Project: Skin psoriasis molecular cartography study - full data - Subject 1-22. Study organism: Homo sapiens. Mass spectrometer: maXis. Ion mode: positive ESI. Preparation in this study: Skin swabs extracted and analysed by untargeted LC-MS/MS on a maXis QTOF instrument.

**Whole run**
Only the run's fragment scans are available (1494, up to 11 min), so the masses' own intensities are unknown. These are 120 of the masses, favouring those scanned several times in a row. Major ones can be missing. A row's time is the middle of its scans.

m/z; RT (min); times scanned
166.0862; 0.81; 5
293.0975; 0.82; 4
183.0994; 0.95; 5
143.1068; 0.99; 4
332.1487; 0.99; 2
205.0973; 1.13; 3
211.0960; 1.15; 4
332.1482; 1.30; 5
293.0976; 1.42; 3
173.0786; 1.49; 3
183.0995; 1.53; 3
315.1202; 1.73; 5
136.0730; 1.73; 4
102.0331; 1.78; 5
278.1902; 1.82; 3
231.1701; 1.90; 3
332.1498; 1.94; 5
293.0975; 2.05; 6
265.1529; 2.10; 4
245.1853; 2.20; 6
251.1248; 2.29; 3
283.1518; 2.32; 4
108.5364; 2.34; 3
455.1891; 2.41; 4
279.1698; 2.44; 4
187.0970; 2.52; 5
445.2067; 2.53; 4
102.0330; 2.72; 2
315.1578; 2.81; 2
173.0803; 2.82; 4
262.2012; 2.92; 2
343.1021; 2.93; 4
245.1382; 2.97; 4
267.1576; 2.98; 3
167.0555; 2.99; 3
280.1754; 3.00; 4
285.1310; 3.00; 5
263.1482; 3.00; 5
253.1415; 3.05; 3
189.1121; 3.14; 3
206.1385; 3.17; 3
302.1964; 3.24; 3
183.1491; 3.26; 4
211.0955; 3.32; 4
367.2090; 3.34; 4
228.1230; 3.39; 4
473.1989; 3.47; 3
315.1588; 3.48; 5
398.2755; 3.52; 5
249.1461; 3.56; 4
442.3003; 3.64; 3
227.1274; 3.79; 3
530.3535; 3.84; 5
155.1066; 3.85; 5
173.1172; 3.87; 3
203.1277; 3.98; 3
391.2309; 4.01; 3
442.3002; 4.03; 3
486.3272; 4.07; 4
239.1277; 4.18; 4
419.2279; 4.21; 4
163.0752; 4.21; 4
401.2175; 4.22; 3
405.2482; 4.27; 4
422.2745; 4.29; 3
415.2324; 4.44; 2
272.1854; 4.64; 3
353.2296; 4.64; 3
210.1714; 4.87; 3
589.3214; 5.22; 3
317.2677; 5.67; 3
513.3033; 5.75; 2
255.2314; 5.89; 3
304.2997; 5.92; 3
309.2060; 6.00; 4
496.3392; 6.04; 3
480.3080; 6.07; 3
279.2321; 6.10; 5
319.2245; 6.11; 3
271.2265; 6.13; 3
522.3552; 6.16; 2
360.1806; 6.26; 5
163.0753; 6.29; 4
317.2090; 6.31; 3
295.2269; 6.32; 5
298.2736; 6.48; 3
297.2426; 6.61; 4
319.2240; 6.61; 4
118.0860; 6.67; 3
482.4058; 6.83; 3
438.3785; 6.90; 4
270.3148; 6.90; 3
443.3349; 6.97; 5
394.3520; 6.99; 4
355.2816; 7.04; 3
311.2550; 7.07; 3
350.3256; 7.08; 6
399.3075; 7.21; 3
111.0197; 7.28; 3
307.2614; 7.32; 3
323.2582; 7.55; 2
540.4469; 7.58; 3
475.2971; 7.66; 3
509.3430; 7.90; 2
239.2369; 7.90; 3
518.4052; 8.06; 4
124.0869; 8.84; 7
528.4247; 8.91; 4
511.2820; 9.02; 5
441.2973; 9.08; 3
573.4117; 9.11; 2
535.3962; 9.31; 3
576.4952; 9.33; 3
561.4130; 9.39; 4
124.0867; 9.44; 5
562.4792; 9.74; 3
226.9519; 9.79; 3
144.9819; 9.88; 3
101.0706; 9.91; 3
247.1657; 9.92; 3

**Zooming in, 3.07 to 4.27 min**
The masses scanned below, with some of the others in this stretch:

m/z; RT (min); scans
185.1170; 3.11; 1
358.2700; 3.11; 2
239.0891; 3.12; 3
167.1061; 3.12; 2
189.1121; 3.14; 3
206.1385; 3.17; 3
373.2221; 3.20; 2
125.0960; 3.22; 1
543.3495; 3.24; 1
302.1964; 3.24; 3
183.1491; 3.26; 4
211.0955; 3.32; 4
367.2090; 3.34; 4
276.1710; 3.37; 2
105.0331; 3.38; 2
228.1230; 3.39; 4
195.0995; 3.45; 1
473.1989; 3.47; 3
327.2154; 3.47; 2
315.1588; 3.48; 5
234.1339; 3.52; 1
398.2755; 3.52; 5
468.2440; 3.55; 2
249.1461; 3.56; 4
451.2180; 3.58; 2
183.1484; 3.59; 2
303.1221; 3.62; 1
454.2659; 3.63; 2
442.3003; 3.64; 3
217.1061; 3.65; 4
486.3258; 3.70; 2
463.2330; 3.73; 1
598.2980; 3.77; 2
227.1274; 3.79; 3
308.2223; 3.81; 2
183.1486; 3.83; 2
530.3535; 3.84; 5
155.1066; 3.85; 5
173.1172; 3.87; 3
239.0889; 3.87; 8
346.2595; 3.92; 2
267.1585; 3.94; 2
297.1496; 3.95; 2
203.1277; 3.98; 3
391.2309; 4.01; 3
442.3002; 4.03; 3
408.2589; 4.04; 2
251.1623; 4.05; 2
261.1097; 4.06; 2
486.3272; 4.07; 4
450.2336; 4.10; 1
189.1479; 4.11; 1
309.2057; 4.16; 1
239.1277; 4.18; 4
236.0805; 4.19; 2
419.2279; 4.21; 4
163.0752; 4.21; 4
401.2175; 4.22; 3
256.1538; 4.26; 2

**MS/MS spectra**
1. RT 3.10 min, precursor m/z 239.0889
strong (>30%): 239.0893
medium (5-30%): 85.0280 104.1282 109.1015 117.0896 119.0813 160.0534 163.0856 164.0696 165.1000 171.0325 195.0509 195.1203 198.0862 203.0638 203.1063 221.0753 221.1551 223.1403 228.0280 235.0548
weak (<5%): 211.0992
Small ions: 109.1015 C8H13+, 85.0280 C4H5O2+. No confident formula. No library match.

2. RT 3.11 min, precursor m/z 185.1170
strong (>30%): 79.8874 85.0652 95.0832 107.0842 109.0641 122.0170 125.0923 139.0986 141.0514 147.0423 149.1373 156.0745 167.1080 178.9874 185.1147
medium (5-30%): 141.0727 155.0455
Ion formula C10H17O3+; adduct and structure open. Some main peaks are unassigned, so the spectrum may be mixed.

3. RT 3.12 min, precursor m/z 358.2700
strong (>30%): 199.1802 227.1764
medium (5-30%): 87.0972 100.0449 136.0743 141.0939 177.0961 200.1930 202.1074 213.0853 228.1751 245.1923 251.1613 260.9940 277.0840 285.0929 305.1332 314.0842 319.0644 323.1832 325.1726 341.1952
Best ion formula, uncertain: C18H36N3O4+. Some main peaks are unassigned, so the spectrum may be mixed.

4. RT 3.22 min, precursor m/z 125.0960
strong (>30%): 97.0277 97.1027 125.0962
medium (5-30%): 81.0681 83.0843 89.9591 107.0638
Best ion formula, uncertain: C8H13O+. A better scan would help confirm this.

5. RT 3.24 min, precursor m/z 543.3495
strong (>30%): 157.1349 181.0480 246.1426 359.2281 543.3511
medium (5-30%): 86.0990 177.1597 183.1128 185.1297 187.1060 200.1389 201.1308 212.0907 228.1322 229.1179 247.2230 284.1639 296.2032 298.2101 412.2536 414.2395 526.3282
Best ion formula, uncertain: C25H47N6O7+.
Possible structures for C25H46N6O7 [M+H]+ (probability): CCC(N)C(=O)NC(C(=O)NC(C(=O)NC(CC(N)=O)C(=O)NC(CC(C)C)C(=O)O)C(C)CC)C(C)C (in silico), p=5% | CCC(C)C(NC(=O)C(C)NC(=O)C(NC(=O)C(N)CC(C)C)C(C)C)C(=O)NC(CCC(N)=O)C(=O)O, p=3% | CCC(C)C(NC(=O)C(C)N)C(=O)NC(C(=O)NC(C(=O)NC(CC(N)=O)C(=O)O)C(C)CC)C(C)CC (in silico), p=3% | not listed, p=89%
Annotated peaks: 177.1597: C8H21N2O2+ | 183.1128: C9H15N2O2+ | 185.1297: C9H17N2O2+ | 200.1389: C9H18N3O2+ | 212.0907: C10H14NO4+ | 228.1322: C8H16N6O2+• | 247.2230: C10H27N6O+ | 284.1639: C18H22NO2+ | 359.2281: C16H31N4O5+ | 412.2536: C19H34N5O5+ | 414.2395: C23H32N3O4+ | 543.3511: precursor

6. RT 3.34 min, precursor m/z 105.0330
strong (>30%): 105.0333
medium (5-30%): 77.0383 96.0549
Ion formula C7H5O+; adduct and structure open. A better scan would help confirm this.
Annotated peaks: 77.0383: C6H5+ | 105.0333: precursor

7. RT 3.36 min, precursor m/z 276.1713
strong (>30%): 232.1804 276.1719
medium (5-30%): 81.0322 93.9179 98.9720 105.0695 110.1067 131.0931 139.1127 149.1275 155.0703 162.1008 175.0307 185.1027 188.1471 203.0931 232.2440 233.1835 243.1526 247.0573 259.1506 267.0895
Ion formula C15H22N3O2+; adduct and structure open. A better scan would help confirm this.
Possible structures for C15H21N3O2 [M+H]+ (probability): CCCCCc1cccn1C(Cc1cnc[nH]1)C(=O)O (in silico), p=10% | not listed, p=90%
Annotated peaks: 105.0695: C8H9+ | 139.1127: C9H15O+ | 149.1275: C6H17N2O2+ | 232.1804: C14H22N3+ | 276.1719: precursor

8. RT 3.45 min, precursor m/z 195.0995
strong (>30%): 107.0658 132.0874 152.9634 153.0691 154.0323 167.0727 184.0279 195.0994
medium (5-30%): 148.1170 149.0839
Ion formula C9H16NaO3+; adduct and structure open. This ion alone may not settle the call. Some main peaks are unassigned, so the spectrum may be mixed.

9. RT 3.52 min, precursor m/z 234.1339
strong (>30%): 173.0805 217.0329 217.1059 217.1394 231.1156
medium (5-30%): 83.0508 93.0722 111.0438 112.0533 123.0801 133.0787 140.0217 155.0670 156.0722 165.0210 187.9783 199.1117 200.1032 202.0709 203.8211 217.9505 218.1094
Ion formula C10H20NO5+; adduct and structure open. Some main peaks are unassigned, so the spectrum may be mixed.

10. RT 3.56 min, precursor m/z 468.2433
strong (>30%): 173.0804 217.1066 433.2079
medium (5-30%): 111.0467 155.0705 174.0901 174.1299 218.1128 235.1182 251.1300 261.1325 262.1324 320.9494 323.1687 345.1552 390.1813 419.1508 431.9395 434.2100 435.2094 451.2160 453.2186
C20H38NO11+; most likely C20H34O11 as [M+NH4]+. No structure assigned.
Possible structures for C20H34O11 [M+NH4]+ (probability): O=C(O)CCCCC(=O)OCCOCCOC(=O)CCCCC(=O)OCCOCCO (in silico), p=6% | O=C(O)CCCCC(=O)OCCOCCOCCOCCOC(=O)CCCCC(=O)O, p=4% | not listed, p=90%
Annotated peaks: 155.0705: C8H11O3+ | 173.0804: C8H13O4+ | 174.0901: C11H12NO+ | 217.1066: C10H17O5+ | 235.1182: C10H19O6+ | 261.1325: C12H21O6+ | 323.1687: C14H27O8+ | 433.2079: C20H33O10+ | 451.2160: C20H35O11+

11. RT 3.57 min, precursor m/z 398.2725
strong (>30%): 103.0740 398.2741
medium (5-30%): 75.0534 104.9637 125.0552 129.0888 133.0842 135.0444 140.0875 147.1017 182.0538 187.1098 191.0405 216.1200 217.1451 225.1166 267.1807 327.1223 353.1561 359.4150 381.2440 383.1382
Best ion formula, uncertain: C18H40NO8+. A better scan would help confirm this. Some main peaks are unassigned, so the spectrum may be mixed.

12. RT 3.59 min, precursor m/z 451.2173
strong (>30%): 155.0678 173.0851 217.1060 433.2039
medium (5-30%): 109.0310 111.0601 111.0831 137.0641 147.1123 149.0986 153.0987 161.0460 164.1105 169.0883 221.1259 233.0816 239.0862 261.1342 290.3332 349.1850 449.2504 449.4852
Appears at about the same time as scan 10, and together they fit one molecule, C20H34O11, as [M+NH4]+ there and [M+H]+ here. So this ion is probably C20H35O11+.

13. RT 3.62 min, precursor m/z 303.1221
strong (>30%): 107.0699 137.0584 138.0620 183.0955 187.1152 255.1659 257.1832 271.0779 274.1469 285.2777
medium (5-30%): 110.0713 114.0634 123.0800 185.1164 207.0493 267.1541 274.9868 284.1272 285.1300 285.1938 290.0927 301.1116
Best ion formula, uncertain: C17H19O5+. Some main peaks are unassigned, so the spectrum may be mixed.

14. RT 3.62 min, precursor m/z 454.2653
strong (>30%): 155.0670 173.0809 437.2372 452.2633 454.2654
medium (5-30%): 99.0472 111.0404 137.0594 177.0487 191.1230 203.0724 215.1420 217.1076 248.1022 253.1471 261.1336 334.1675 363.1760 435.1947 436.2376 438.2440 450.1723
Ion formula C20H40NO10+; adduct and structure open. A better scan would help confirm this.

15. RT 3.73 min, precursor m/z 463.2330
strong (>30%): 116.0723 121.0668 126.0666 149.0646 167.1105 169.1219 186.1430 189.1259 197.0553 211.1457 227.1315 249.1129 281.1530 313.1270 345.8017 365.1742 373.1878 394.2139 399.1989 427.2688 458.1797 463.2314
Best ion formula, uncertain: C25H35O8+. A better scan would help confirm this.

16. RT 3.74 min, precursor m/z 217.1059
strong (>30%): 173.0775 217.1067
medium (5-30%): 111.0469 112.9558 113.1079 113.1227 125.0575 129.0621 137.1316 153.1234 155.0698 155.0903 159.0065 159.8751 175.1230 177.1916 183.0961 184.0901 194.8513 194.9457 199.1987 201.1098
Best ion formula, uncertain: C10H17O5+. This spectrum alone may not be enough to confirm it. Some main peaks are unassigned, so the spectrum may be mixed.

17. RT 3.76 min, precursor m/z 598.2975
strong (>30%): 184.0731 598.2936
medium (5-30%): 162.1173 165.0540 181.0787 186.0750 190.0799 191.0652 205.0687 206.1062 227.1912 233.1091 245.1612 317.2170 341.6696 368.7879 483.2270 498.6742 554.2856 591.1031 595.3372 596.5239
No confident formula. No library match.

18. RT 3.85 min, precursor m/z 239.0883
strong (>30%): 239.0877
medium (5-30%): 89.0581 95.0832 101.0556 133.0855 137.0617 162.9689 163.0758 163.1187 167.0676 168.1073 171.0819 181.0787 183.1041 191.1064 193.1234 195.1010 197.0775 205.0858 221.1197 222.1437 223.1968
Best ion formula, uncertain: C10H16NaO5+. This ion alone may not settle the call.

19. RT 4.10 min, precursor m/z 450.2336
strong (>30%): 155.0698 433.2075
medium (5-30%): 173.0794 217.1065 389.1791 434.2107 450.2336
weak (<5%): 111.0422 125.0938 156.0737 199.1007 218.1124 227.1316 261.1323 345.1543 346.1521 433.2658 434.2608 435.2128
Likely 1,4,7,14,17,20-hexaoxacyclohexacosane-8,13,21,26-tetrone, O=C1CCCCC(=O)OCCOCCOC(=O)CCCCC(=O)OCCOCCO1 (C20H32O10, [M+NH4]+).
Possible structures for C20H32O10 [M+NH4]+ (probability): 1,4,7,14,17,20-hexaoxacyclohexacosane-8,13,21,26-tetrone, O=C1CCCCC(=O)OCCOCCOC(=O)CCCCC(=O)OCCOCCO1, p=72% | not listed, p=28%
Annotated peaks: 155.0698: C8H11O3+ | 173.0794: C8H13O4+ | 217.1065: C10H17O5+ | 389.1791: C18H29O9+ | 433.2075: C20H33O10+ | 450.2336: precursor

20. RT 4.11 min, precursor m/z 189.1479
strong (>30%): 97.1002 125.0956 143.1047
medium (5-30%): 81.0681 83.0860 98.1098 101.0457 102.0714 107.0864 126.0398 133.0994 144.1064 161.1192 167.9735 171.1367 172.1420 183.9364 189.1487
Ion formula C10H21O3+; adduct and structure open. A better scan would help confirm this.

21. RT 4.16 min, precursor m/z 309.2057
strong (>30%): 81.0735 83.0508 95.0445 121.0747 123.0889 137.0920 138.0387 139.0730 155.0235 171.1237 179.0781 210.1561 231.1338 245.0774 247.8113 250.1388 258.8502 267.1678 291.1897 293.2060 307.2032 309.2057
Ion formula C18H29O4+; adduct and structure open. A better scan would help confirm this. Some main peaks are unassigned, so the spectrum may be mixed.

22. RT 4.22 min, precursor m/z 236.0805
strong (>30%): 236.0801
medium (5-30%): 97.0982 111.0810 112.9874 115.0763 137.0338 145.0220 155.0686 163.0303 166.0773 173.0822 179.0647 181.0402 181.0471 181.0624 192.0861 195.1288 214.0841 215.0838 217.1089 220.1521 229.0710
Small ions: 115.0763 C6H11O2+. No confident formula. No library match.

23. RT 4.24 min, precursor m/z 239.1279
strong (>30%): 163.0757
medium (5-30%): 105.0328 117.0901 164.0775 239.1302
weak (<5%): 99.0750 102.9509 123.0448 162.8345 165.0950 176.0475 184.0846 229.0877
C13H19O4+; most likely C13H18O4 as [M+H]+. No structure assigned.
Annotated peaks: 105.0328: C7H5O+ | 117.0901: C6H13O2+ | 163.0757: C10H11O2+ | 239.1302: precursor

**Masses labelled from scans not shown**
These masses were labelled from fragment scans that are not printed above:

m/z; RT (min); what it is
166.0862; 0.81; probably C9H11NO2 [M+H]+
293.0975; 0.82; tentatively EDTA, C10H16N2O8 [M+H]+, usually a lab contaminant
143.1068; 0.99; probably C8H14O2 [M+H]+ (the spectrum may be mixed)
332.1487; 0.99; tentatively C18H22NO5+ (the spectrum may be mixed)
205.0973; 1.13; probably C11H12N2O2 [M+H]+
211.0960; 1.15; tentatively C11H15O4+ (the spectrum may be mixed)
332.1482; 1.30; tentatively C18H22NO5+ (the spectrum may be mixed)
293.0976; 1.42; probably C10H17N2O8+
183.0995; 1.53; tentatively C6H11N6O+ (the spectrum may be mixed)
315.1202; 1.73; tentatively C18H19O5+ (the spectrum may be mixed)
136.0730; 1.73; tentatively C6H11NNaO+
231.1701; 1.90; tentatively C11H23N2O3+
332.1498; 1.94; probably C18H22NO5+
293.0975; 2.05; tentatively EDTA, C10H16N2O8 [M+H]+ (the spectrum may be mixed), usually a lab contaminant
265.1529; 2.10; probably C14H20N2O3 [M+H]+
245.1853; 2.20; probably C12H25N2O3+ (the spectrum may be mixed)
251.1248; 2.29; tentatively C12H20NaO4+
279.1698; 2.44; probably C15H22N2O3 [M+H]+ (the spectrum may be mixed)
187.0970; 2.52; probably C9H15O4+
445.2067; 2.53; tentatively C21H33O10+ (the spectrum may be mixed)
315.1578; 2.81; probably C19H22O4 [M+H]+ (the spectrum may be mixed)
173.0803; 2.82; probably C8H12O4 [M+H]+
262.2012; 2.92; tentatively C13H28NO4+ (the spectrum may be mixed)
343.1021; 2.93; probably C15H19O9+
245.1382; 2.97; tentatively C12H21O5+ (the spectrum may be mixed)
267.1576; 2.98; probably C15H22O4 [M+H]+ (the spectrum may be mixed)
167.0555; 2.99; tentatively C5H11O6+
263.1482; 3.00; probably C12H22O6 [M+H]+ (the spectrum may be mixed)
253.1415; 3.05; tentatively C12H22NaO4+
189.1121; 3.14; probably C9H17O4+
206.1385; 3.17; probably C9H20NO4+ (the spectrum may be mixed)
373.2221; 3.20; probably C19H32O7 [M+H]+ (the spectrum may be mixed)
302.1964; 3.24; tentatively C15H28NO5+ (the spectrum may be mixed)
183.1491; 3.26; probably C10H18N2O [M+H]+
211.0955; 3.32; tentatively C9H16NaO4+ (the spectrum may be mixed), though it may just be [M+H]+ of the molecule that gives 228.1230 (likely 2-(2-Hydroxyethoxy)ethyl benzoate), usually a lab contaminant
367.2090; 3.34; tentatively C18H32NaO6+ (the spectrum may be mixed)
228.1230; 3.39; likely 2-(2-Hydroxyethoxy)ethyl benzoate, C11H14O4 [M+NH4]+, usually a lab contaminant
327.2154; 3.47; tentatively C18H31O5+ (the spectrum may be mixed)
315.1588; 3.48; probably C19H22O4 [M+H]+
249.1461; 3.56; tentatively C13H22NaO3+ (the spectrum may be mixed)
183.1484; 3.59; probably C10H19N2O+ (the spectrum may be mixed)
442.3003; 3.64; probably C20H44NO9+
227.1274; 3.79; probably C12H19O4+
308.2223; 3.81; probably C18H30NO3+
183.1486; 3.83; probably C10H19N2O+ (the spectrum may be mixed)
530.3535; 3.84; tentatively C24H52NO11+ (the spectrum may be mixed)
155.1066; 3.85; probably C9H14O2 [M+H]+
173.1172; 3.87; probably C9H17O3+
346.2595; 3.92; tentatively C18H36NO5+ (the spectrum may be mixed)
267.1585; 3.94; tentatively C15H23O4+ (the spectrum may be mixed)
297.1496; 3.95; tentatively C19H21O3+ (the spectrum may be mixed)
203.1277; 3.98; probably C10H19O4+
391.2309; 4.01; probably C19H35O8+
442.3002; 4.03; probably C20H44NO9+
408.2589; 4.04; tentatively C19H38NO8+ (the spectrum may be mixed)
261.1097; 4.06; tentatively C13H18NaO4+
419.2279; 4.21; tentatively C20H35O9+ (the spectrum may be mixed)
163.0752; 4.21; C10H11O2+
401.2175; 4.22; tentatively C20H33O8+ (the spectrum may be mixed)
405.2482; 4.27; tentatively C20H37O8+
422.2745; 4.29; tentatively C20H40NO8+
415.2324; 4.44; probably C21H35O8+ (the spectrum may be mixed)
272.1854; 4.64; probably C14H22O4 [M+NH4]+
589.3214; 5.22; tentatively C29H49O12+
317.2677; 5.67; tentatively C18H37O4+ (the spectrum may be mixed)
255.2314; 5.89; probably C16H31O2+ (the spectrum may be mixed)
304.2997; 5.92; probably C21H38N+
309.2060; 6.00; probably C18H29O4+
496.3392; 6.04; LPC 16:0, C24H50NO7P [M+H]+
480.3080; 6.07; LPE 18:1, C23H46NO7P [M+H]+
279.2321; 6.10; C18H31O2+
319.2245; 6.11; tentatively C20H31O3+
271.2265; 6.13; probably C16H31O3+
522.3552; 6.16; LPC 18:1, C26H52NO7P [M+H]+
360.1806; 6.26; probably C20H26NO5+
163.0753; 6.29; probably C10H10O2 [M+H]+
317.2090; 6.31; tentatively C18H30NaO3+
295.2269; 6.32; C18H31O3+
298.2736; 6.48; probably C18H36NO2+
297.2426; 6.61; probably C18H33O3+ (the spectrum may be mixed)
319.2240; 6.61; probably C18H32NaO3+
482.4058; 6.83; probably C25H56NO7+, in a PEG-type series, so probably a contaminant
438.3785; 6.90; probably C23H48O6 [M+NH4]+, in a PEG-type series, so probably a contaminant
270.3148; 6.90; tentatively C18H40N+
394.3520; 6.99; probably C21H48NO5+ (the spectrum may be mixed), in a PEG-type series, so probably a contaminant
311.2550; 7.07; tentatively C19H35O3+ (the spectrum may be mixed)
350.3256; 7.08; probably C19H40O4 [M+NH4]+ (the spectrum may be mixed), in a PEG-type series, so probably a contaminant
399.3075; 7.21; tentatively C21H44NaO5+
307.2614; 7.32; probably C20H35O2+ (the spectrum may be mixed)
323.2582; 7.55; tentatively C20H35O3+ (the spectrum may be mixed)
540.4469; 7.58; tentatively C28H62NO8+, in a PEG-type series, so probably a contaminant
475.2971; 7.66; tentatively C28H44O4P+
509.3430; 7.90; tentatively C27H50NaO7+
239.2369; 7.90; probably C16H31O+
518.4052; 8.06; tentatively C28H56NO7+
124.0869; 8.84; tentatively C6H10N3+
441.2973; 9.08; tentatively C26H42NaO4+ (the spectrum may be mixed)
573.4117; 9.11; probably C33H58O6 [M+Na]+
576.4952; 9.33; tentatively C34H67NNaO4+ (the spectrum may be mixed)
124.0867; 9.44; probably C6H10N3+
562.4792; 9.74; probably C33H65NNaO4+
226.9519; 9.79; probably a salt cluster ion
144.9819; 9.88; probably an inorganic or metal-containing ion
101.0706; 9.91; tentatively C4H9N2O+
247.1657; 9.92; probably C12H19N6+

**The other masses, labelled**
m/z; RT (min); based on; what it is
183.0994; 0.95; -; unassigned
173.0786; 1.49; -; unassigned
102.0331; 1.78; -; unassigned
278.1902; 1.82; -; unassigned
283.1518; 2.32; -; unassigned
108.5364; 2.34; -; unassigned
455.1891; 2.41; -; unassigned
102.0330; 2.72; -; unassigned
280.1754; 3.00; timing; probably [M+NH4]+ of the molecule that gives 263.1482 (C12H22O6)
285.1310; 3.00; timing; probably [M+Na]+ of the molecule that gives 263.1482 (C12H22O6)
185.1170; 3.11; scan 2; probably C10H17O3+ (the spectrum may be mixed)
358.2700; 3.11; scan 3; tentatively C18H36N3O4+ (the spectrum may be mixed)
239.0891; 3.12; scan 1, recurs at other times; unassigned (perhaps background, or a peak's tail)
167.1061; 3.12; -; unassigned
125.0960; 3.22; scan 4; tentatively C8H13O+
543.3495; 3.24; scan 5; tentatively C25H47N6O7+
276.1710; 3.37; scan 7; probably C15H22N3O2+
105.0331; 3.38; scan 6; probably C7H5O+
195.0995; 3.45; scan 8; probably C9H16NaO3+ (the spectrum may be mixed)
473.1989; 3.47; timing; probably [M+Na]+ of the molecule that gives 468.2440 (C20H34O11)
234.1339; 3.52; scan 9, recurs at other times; probably C10H20NO5+ (the spectrum may be mixed) (perhaps background, or a peak's tail)
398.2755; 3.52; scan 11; tentatively C18H40NO8+ (the spectrum may be mixed)
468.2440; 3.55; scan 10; probably C20H34O11 [M+NH4]+
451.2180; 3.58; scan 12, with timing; probably [M+H]+ of the molecule that gives 468.2440 (C20H34O11)
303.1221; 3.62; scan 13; tentatively C17H19O5+ (the spectrum may be mixed)
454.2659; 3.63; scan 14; probably C20H40NO10+
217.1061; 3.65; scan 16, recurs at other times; tentatively C10H17O5+ (the spectrum may be mixed) (perhaps background, or a peak's tail)
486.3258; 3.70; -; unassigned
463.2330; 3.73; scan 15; tentatively C25H35O8+
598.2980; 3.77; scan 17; unassigned
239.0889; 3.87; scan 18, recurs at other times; tentatively C10H16NaO5+ (perhaps background, or a peak's tail)
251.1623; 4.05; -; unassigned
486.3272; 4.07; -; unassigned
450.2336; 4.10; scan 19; likely 1,4,7,14,17,20-hexaoxacyclohexacosane-8,13,21,26-tetrone, C20H32O10 [M+NH4]+, usually a lab contaminant
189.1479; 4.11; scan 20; probably C10H21O3+
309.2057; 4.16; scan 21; probably C18H29O4+ (the spectrum may be mixed)
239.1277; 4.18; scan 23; probably C13H18O4 [M+H]+
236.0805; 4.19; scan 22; unassigned
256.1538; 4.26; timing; probably [M+NH4]+ of the molecule that gives 239.1277 (C13H18O4)
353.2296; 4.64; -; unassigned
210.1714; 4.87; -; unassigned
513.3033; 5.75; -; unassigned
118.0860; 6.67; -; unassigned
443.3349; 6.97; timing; probably [M+Na]+ of the molecule that gives 438.3785 (C23H48O6), in a PEG-type series, so probably a contaminant
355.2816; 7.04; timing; probably [M+Na]+ of the molecule that gives 350.3256 (C19H40O4), in a PEG-type series, so probably a contaminant
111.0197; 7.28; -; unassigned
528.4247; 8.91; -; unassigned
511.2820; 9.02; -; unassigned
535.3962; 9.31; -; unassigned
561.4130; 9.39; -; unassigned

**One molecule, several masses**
- At 3.00 min, 3 masses probably come from one molecule, C12H22O6: 263.1482 [M+H]+, 285.1310 [M+Na]+ and 280.1754 [M+NH4]+.
- At 3.55 min, 3 masses probably come from one molecule, C20H34O11: 468.2440 [M+NH4]+, 451.2180 [M+H]+ and 473.1989 [M+Na]+.
- At 4.18 min, 2 masses probably come from one molecule, C13H18O4: 239.1277 [M+H]+ and 256.1538 [M+NH4]+.
- At 6.90 min, 2 masses probably come from one molecule, C23H48O6, in a PEG-type series, so probably a contaminant: 438.3785 [M+NH4]+ and 443.3349 [M+Na]+.
- At 7.08 min, 2 masses probably come from one molecule, C19H40O4, in a PEG-type series, so probably a contaminant: 350.3256 [M+NH4]+ and 355.2816 [M+Na]+.